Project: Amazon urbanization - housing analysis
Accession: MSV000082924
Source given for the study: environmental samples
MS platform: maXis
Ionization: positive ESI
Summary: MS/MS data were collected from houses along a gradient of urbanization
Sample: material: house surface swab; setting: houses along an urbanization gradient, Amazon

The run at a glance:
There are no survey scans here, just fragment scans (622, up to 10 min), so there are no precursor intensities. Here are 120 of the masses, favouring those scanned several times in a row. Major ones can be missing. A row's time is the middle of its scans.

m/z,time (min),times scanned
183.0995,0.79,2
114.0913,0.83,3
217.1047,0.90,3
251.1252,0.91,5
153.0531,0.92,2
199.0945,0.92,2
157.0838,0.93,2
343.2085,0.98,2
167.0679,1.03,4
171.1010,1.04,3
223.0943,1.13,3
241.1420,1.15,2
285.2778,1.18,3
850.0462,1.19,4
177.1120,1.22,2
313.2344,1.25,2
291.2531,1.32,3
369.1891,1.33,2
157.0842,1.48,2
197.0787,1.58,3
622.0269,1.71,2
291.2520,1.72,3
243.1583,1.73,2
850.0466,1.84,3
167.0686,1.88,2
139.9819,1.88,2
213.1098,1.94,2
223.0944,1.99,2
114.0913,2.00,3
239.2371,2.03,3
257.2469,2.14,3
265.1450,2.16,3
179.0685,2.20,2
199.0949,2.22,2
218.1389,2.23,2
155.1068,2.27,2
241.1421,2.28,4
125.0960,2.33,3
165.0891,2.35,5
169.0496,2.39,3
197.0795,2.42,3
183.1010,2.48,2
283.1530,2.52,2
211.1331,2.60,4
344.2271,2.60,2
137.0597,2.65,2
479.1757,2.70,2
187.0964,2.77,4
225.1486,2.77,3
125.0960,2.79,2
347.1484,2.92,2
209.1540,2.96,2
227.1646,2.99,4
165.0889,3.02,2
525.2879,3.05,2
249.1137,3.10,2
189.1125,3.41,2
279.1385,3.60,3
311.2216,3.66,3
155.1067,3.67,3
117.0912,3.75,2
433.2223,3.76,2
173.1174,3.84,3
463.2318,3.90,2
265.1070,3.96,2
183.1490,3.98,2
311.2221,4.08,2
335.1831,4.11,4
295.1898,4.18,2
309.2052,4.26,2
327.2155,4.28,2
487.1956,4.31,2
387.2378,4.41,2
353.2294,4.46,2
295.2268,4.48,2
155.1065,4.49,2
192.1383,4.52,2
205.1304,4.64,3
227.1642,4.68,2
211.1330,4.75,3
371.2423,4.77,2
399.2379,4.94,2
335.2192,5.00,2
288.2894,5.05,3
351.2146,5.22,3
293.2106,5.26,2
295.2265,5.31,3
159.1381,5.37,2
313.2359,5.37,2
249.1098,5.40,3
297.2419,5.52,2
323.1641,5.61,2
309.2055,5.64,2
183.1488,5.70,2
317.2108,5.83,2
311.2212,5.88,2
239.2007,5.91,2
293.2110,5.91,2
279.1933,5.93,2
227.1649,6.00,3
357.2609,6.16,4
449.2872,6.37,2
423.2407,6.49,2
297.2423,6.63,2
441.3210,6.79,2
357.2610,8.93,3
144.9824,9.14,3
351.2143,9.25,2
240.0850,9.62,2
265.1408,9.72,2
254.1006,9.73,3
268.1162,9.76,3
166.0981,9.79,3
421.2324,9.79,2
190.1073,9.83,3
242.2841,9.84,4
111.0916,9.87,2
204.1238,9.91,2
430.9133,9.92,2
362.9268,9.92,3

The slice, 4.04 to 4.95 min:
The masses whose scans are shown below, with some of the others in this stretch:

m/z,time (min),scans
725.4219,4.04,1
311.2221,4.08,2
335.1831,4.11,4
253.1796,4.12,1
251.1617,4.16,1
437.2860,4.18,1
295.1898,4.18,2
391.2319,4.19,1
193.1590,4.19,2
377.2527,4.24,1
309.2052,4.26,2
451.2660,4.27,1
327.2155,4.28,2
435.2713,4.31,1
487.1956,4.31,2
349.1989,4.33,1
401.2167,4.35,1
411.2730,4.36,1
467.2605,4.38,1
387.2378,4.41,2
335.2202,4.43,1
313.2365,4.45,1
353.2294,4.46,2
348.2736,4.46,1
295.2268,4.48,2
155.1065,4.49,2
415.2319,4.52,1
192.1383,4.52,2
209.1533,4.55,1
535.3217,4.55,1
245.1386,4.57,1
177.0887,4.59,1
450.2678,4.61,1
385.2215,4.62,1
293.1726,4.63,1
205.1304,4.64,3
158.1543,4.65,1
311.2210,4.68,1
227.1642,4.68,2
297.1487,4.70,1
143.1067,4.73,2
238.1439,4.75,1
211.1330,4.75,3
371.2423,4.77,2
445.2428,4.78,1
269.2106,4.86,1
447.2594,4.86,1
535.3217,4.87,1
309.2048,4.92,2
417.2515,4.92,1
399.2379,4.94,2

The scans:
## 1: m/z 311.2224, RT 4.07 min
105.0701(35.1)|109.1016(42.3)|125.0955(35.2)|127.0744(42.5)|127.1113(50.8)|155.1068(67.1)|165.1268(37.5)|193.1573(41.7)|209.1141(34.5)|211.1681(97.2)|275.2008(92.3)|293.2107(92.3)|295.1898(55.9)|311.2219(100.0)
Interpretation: Ion formula C18H31O4+; adduct and structure open. Estimated probability 0.99.
Peaks: 105.0701 C8H9+; 109.1016 C8H13+; 125.0955 C8H13O+; 127.0744 C7H11O2+; 127.1113 C8H15O+; 155.1068 C9H15O2+; 165.1268 C11H17O+; 193.1573 C13H21O+; 211.1681 C13H23O2+; 275.2008 C18H27O2+ loss of 2 H2O; 293.2107 C18H29O3+ loss of H2O; 295.1898 C17H27O4+ loss of CH4; 311.2219 C18H31O4+ precursor

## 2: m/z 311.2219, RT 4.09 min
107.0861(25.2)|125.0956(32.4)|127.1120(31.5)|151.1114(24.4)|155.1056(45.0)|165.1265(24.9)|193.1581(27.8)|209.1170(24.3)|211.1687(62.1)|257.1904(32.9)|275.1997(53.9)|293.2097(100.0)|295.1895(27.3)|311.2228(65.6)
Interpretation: Ion formula C18H31O4+; adduct and structure open. Estimated probability 0.95.
Peaks: 107.0861 C8H11+; 125.0956 C8H13O+; 127.1120 C8H15O+; 151.1114 C10H15O+; 155.1056 C9H15O2+; 165.1265 C11H17O+; 193.1581 C13H21O+; 209.1170 C12H17O3+; 211.1687 C13H23O2+; 257.1904 C18H25O+ loss of 3 H2O; 275.1997 C18H27O2+ loss of 2 H2O; 293.2097 C18H29O3+ loss of H2O; 295.1895 C17H27O4+ loss of CH4; 311.2228 C18H31O4+ precursor

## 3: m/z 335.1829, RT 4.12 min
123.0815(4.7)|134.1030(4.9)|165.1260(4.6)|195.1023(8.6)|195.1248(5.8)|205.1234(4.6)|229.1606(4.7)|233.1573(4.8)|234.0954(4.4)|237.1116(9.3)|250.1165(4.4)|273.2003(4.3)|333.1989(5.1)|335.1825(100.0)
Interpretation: Tentative composition C19H27O5+. This spectrum alone may not be enough to confirm it.

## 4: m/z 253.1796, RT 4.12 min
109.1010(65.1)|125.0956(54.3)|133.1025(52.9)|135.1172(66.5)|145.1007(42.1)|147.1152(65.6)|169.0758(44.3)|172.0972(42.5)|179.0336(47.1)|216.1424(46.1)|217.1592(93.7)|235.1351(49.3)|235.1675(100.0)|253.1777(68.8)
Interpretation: Ion formula C15H25O3+; adduct and structure open. Some main peaks are unassigned, so the spectrum may be mixed.

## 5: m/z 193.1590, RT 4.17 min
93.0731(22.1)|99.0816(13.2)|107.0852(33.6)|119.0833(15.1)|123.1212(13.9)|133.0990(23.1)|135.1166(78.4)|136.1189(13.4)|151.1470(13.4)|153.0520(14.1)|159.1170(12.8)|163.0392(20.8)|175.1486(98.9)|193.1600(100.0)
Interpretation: Ion formula C13H21O+; adduct and structure open.

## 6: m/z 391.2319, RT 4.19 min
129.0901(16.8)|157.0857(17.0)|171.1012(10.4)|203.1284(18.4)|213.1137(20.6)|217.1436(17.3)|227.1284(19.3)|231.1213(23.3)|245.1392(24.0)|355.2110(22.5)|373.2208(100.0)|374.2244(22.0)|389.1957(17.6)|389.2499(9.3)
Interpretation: Tentative composition C19H35O8+.
Peaks: 129.0901 C7H13O2+; 157.0857 C8H13O3+; 171.1012 C9H15O3+; 203.1284 C10H19O4+; 213.1137 C11H17O4+; 217.1436 C11H21O4+; 227.1284 C12H19O4+; 231.1213 C11H19O5+; 245.1392 C12H21O5+; 355.2110 C19H31O6+ loss of 2 H2O; 373.2208 C19H33O7+ loss of H2O

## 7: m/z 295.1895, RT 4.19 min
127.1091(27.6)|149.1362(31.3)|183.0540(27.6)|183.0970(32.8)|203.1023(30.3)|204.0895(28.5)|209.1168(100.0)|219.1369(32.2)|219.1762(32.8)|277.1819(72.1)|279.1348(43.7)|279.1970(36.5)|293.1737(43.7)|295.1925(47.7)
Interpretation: Tentative composition C17H27O4+. Some main peaks are unassigned, so the spectrum may be mixed.

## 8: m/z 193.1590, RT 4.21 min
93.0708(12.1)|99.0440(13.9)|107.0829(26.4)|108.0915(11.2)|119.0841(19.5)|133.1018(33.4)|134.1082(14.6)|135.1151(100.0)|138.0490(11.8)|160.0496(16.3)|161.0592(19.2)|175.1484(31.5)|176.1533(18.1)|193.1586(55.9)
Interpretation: Ion formula C13H21O+; adduct and structure open. Some main peaks are unassigned, so the spectrum may be mixed.

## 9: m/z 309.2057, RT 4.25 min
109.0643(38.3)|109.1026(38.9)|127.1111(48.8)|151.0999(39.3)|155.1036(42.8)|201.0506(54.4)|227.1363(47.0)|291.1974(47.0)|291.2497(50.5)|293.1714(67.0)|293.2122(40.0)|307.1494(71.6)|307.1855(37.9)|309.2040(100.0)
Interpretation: Tentative composition C18H29O4+. This scan alone may not settle the call. Some main peaks are unassigned, so the spectrum may be mixed.

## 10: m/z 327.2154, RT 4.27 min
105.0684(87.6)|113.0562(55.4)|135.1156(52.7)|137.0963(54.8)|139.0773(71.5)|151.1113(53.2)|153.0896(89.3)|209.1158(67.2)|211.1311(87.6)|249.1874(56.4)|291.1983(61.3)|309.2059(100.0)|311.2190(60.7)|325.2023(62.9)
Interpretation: Tentative composition C18H31O5+.

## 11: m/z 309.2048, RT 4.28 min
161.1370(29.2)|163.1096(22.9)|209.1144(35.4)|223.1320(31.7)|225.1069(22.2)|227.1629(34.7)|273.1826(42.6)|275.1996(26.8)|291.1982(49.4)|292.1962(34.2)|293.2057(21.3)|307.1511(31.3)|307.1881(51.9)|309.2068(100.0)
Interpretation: Tentative composition C18H29O4+. This scan alone may not settle the call.

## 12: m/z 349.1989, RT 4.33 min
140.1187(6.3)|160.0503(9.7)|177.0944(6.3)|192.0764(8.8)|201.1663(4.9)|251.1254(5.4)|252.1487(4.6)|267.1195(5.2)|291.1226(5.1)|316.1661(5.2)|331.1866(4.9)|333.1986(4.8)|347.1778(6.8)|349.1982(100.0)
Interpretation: Tentative composition C18H30NaO5+. Another ion of the same compound would help confirm this.

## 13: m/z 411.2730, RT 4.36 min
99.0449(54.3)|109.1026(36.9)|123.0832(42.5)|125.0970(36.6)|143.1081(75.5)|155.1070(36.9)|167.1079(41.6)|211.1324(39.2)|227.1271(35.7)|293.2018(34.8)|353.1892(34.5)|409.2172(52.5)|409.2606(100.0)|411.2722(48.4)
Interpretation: Tentative composition C23H39O6+.

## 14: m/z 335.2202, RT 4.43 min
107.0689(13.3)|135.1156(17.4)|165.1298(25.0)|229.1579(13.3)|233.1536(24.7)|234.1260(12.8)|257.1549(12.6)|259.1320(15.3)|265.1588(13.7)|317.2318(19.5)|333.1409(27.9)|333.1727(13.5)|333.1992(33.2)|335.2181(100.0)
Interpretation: Tentative composition C18H32NaO4+. Another ion of the same compound would help confirm this.

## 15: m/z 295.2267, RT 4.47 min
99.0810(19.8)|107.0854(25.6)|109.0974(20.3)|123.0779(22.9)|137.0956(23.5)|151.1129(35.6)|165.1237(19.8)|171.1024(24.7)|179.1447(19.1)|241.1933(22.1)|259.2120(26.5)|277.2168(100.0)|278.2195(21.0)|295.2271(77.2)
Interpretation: Ion formula C18H31O3+; adduct and structure open. Estimated probability 0.99.
Peaks: 99.0810 C6H11O+; 107.0854 C8H11+; 137.0956 C9H13O+; 151.1129 C10H15O+; 171.1024 C9H15O3+; 241.1933 C18H25+ loss of 3 H2O; 277.2168 C18H29O2+ loss of H2O; 295.2271 C18H31O3+ precursor

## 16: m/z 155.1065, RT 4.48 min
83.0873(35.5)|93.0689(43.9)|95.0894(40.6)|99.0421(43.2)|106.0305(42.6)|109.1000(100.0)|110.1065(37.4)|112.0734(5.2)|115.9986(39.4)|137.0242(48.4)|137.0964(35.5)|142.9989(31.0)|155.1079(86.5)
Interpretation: Likely formula C9H14O2 ([M+H]+, ion C9H15O2+).

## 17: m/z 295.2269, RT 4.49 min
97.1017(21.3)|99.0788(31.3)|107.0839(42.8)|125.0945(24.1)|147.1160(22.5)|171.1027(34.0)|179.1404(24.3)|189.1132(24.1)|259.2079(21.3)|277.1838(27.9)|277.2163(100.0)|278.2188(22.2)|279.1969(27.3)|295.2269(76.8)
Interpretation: Ion formula C18H31O3+; adduct and structure open.

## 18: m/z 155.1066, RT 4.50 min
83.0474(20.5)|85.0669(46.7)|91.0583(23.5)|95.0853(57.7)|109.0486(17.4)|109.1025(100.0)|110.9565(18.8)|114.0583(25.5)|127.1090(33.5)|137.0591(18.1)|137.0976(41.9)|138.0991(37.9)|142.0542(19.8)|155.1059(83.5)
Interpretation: Ion formula C9H15O2+; adduct and structure open.

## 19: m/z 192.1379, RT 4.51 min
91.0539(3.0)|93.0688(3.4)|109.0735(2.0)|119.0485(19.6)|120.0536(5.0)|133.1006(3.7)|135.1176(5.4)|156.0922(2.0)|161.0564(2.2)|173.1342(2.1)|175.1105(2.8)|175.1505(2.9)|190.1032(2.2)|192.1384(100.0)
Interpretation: Ion formula C12H18NO+; adduct and structure open. Estimated probability 0.98.
Peaks: 91.0539 C7H7+; 93.0688 C7H9+ loss of C5H9NO; 119.0485 C8H7O+ loss of C4H11N; 133.1006 C10H13+ loss of C2H5NO; 135.1176 C10H15+ loss of C2H3NO; 156.0922 C12H12+•; 175.1105 C12H15O+ loss of NH3; 192.1384 C12H18NO+ precursor

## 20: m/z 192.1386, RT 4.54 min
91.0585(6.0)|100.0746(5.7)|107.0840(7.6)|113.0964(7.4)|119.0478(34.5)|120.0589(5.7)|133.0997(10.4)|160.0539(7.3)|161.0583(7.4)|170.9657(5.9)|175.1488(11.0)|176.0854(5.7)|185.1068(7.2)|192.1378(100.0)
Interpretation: Likely formula C12H17NO ([M+H]+, ion C12H18NO+).

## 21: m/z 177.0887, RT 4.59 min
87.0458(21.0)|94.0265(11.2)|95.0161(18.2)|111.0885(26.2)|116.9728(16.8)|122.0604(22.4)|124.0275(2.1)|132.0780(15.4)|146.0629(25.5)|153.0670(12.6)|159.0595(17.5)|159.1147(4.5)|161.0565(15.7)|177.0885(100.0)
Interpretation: Ion formula C9H14NaO2+; adduct and structure open. Another ion of the same compound would help confirm this.

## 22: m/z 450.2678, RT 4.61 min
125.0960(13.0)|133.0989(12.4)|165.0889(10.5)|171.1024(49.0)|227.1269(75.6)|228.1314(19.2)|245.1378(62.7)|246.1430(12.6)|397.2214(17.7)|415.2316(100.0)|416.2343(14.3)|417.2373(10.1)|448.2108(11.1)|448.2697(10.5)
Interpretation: Tentative composition C21H40NO9+.
Peaks: 125.0960 C8H13O+; 171.1024 C9H15O3+; 227.1269 C12H19O4+; 245.1378 C12H21O5+; 397.2214 C21H33O7+ loss of 2 H2O + NH3; 415.2316 C21H35O8+ loss of H2O + NH3

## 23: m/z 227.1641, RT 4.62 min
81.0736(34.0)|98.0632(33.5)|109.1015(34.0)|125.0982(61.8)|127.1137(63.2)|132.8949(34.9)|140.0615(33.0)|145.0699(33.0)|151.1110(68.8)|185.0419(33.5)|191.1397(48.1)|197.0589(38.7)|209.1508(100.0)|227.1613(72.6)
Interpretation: Tentative composition C13H23O3+. Some main peaks are unassigned, so the spectrum may be mixed.

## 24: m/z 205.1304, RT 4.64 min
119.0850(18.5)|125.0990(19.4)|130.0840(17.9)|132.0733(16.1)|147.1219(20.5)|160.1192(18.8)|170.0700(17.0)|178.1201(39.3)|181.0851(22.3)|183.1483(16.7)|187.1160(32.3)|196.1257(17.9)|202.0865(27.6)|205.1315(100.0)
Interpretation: Tentative composition C10H18N2NaO+. Another ion of the same compound would help confirm this.

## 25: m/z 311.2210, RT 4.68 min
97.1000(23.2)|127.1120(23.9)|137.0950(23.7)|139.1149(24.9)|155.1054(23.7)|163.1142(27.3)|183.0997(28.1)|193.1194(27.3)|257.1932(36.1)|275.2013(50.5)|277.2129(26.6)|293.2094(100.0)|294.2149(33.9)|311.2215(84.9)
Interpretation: Tentative composition C18H31O4+. Some main peaks are unassigned, so the spectrum may be mixed.

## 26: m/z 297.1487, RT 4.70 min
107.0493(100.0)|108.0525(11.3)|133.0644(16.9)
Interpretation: Ion formula C19H21O3+; adduct and structure open. This scan alone may not settle the call. Estimated probability 0.91.
Peaks: 107.0493 C7H7O+; 133.0644 C9H9O+

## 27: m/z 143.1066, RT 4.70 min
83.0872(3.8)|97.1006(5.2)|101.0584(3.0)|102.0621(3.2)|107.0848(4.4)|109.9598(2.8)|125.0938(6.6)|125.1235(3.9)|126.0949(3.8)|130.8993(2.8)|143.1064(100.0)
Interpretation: Likely formula C8H14O2 ([M+H]+, ion C8H15O2+).

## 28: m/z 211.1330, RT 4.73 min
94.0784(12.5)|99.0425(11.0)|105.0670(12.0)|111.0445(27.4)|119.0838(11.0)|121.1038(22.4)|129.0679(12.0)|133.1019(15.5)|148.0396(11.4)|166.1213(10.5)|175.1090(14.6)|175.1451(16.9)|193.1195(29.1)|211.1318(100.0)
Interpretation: Ion formula C12H19O3+; adduct and structure open.

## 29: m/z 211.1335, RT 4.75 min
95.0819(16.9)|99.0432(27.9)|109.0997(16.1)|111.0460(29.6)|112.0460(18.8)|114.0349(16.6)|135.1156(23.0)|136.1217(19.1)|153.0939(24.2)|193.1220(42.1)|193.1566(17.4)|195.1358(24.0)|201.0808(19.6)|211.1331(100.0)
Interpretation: Tentative composition C12H19O3+. Some main peaks are unassigned, so the spectrum may be mixed.

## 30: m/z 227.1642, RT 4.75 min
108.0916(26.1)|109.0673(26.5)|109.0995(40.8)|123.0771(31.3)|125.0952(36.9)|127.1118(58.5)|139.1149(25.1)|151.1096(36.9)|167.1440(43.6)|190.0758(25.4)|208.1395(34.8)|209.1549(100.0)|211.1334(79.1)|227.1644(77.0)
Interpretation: Tentative composition C13H23O3+. Some main peaks are unassigned, so the spectrum may be mixed.

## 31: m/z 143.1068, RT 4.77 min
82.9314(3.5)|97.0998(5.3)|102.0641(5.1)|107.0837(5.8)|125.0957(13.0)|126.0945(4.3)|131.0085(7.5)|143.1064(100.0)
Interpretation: Likely formula C8H14O2 ([M+H]+, ion C8H15O2+).

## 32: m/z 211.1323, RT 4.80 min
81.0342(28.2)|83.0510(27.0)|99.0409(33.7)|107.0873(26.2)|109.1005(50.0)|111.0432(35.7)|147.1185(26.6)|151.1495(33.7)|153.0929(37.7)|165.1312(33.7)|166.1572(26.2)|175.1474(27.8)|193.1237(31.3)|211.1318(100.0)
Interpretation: Ion formula C12H19O3+; adduct and structure open. Some main peaks are unassigned, so the spectrum may be mixed.

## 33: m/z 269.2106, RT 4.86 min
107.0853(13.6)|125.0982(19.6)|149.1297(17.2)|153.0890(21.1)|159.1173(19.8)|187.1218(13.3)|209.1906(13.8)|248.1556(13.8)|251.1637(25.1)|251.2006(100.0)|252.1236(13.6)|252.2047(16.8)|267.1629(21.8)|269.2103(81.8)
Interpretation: Tentative composition C16H29O3+. Some main peaks are unassigned, so the spectrum may be mixed.

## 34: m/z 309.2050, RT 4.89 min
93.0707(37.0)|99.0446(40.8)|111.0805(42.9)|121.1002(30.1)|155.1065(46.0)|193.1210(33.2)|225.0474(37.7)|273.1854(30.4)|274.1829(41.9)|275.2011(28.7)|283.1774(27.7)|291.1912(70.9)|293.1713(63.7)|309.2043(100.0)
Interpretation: Tentative composition C18H29O4+. This scan alone may not settle the call.

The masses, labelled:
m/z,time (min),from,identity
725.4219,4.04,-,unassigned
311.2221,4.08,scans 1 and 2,C18H31O4+
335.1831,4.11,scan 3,tentatively C19H27O5+
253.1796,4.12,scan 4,probably C15H25O3+ (the spectrum may be mixed)
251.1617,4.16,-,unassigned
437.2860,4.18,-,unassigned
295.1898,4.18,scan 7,tentatively C17H27O4+ (the spectrum may be mixed)
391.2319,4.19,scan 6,tentatively C19H35O8+
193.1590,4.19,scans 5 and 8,probably C13H21O+
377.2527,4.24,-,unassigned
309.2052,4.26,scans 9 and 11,tentatively C18H29O4+ (the spectrum may be mixed)
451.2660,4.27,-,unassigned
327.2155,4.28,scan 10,tentatively C18H31O5+
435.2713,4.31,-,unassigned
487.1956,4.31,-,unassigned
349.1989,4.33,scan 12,tentatively C18H30NaO5+
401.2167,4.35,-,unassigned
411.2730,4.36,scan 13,tentatively C23H39O6+
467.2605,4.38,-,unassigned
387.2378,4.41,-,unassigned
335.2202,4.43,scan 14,tentatively C18H32NaO4+
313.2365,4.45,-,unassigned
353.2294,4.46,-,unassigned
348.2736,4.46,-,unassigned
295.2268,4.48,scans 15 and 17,C18H31O3+
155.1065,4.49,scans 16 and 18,probably C9H14O2 [M+H]+
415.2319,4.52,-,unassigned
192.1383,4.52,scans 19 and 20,probably C12H17NO [M+H]+
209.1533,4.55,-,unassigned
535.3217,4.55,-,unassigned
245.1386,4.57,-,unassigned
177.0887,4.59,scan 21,probably C9H14NaO2+
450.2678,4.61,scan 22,tentatively C21H40NO9+
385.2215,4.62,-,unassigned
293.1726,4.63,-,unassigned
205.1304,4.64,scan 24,tentatively C10H18N2NaO+
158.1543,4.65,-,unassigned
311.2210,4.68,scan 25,tentatively C18H31O4+ (the spectrum may be mixed)
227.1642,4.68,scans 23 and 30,tentatively C13H23O3+ (the spectrum may be mixed)
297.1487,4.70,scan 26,probably C19H21O3+
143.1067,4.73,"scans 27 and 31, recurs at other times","probably C8H14O2 [M+H]+ (perhaps background, or a peak's tail)"
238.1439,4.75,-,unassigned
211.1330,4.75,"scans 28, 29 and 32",probably C12H19O3+
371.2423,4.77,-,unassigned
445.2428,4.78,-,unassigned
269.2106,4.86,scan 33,tentatively C16H29O3+ (the spectrum may be mixed)
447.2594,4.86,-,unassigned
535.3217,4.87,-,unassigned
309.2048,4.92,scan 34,tentatively C18H29O4+
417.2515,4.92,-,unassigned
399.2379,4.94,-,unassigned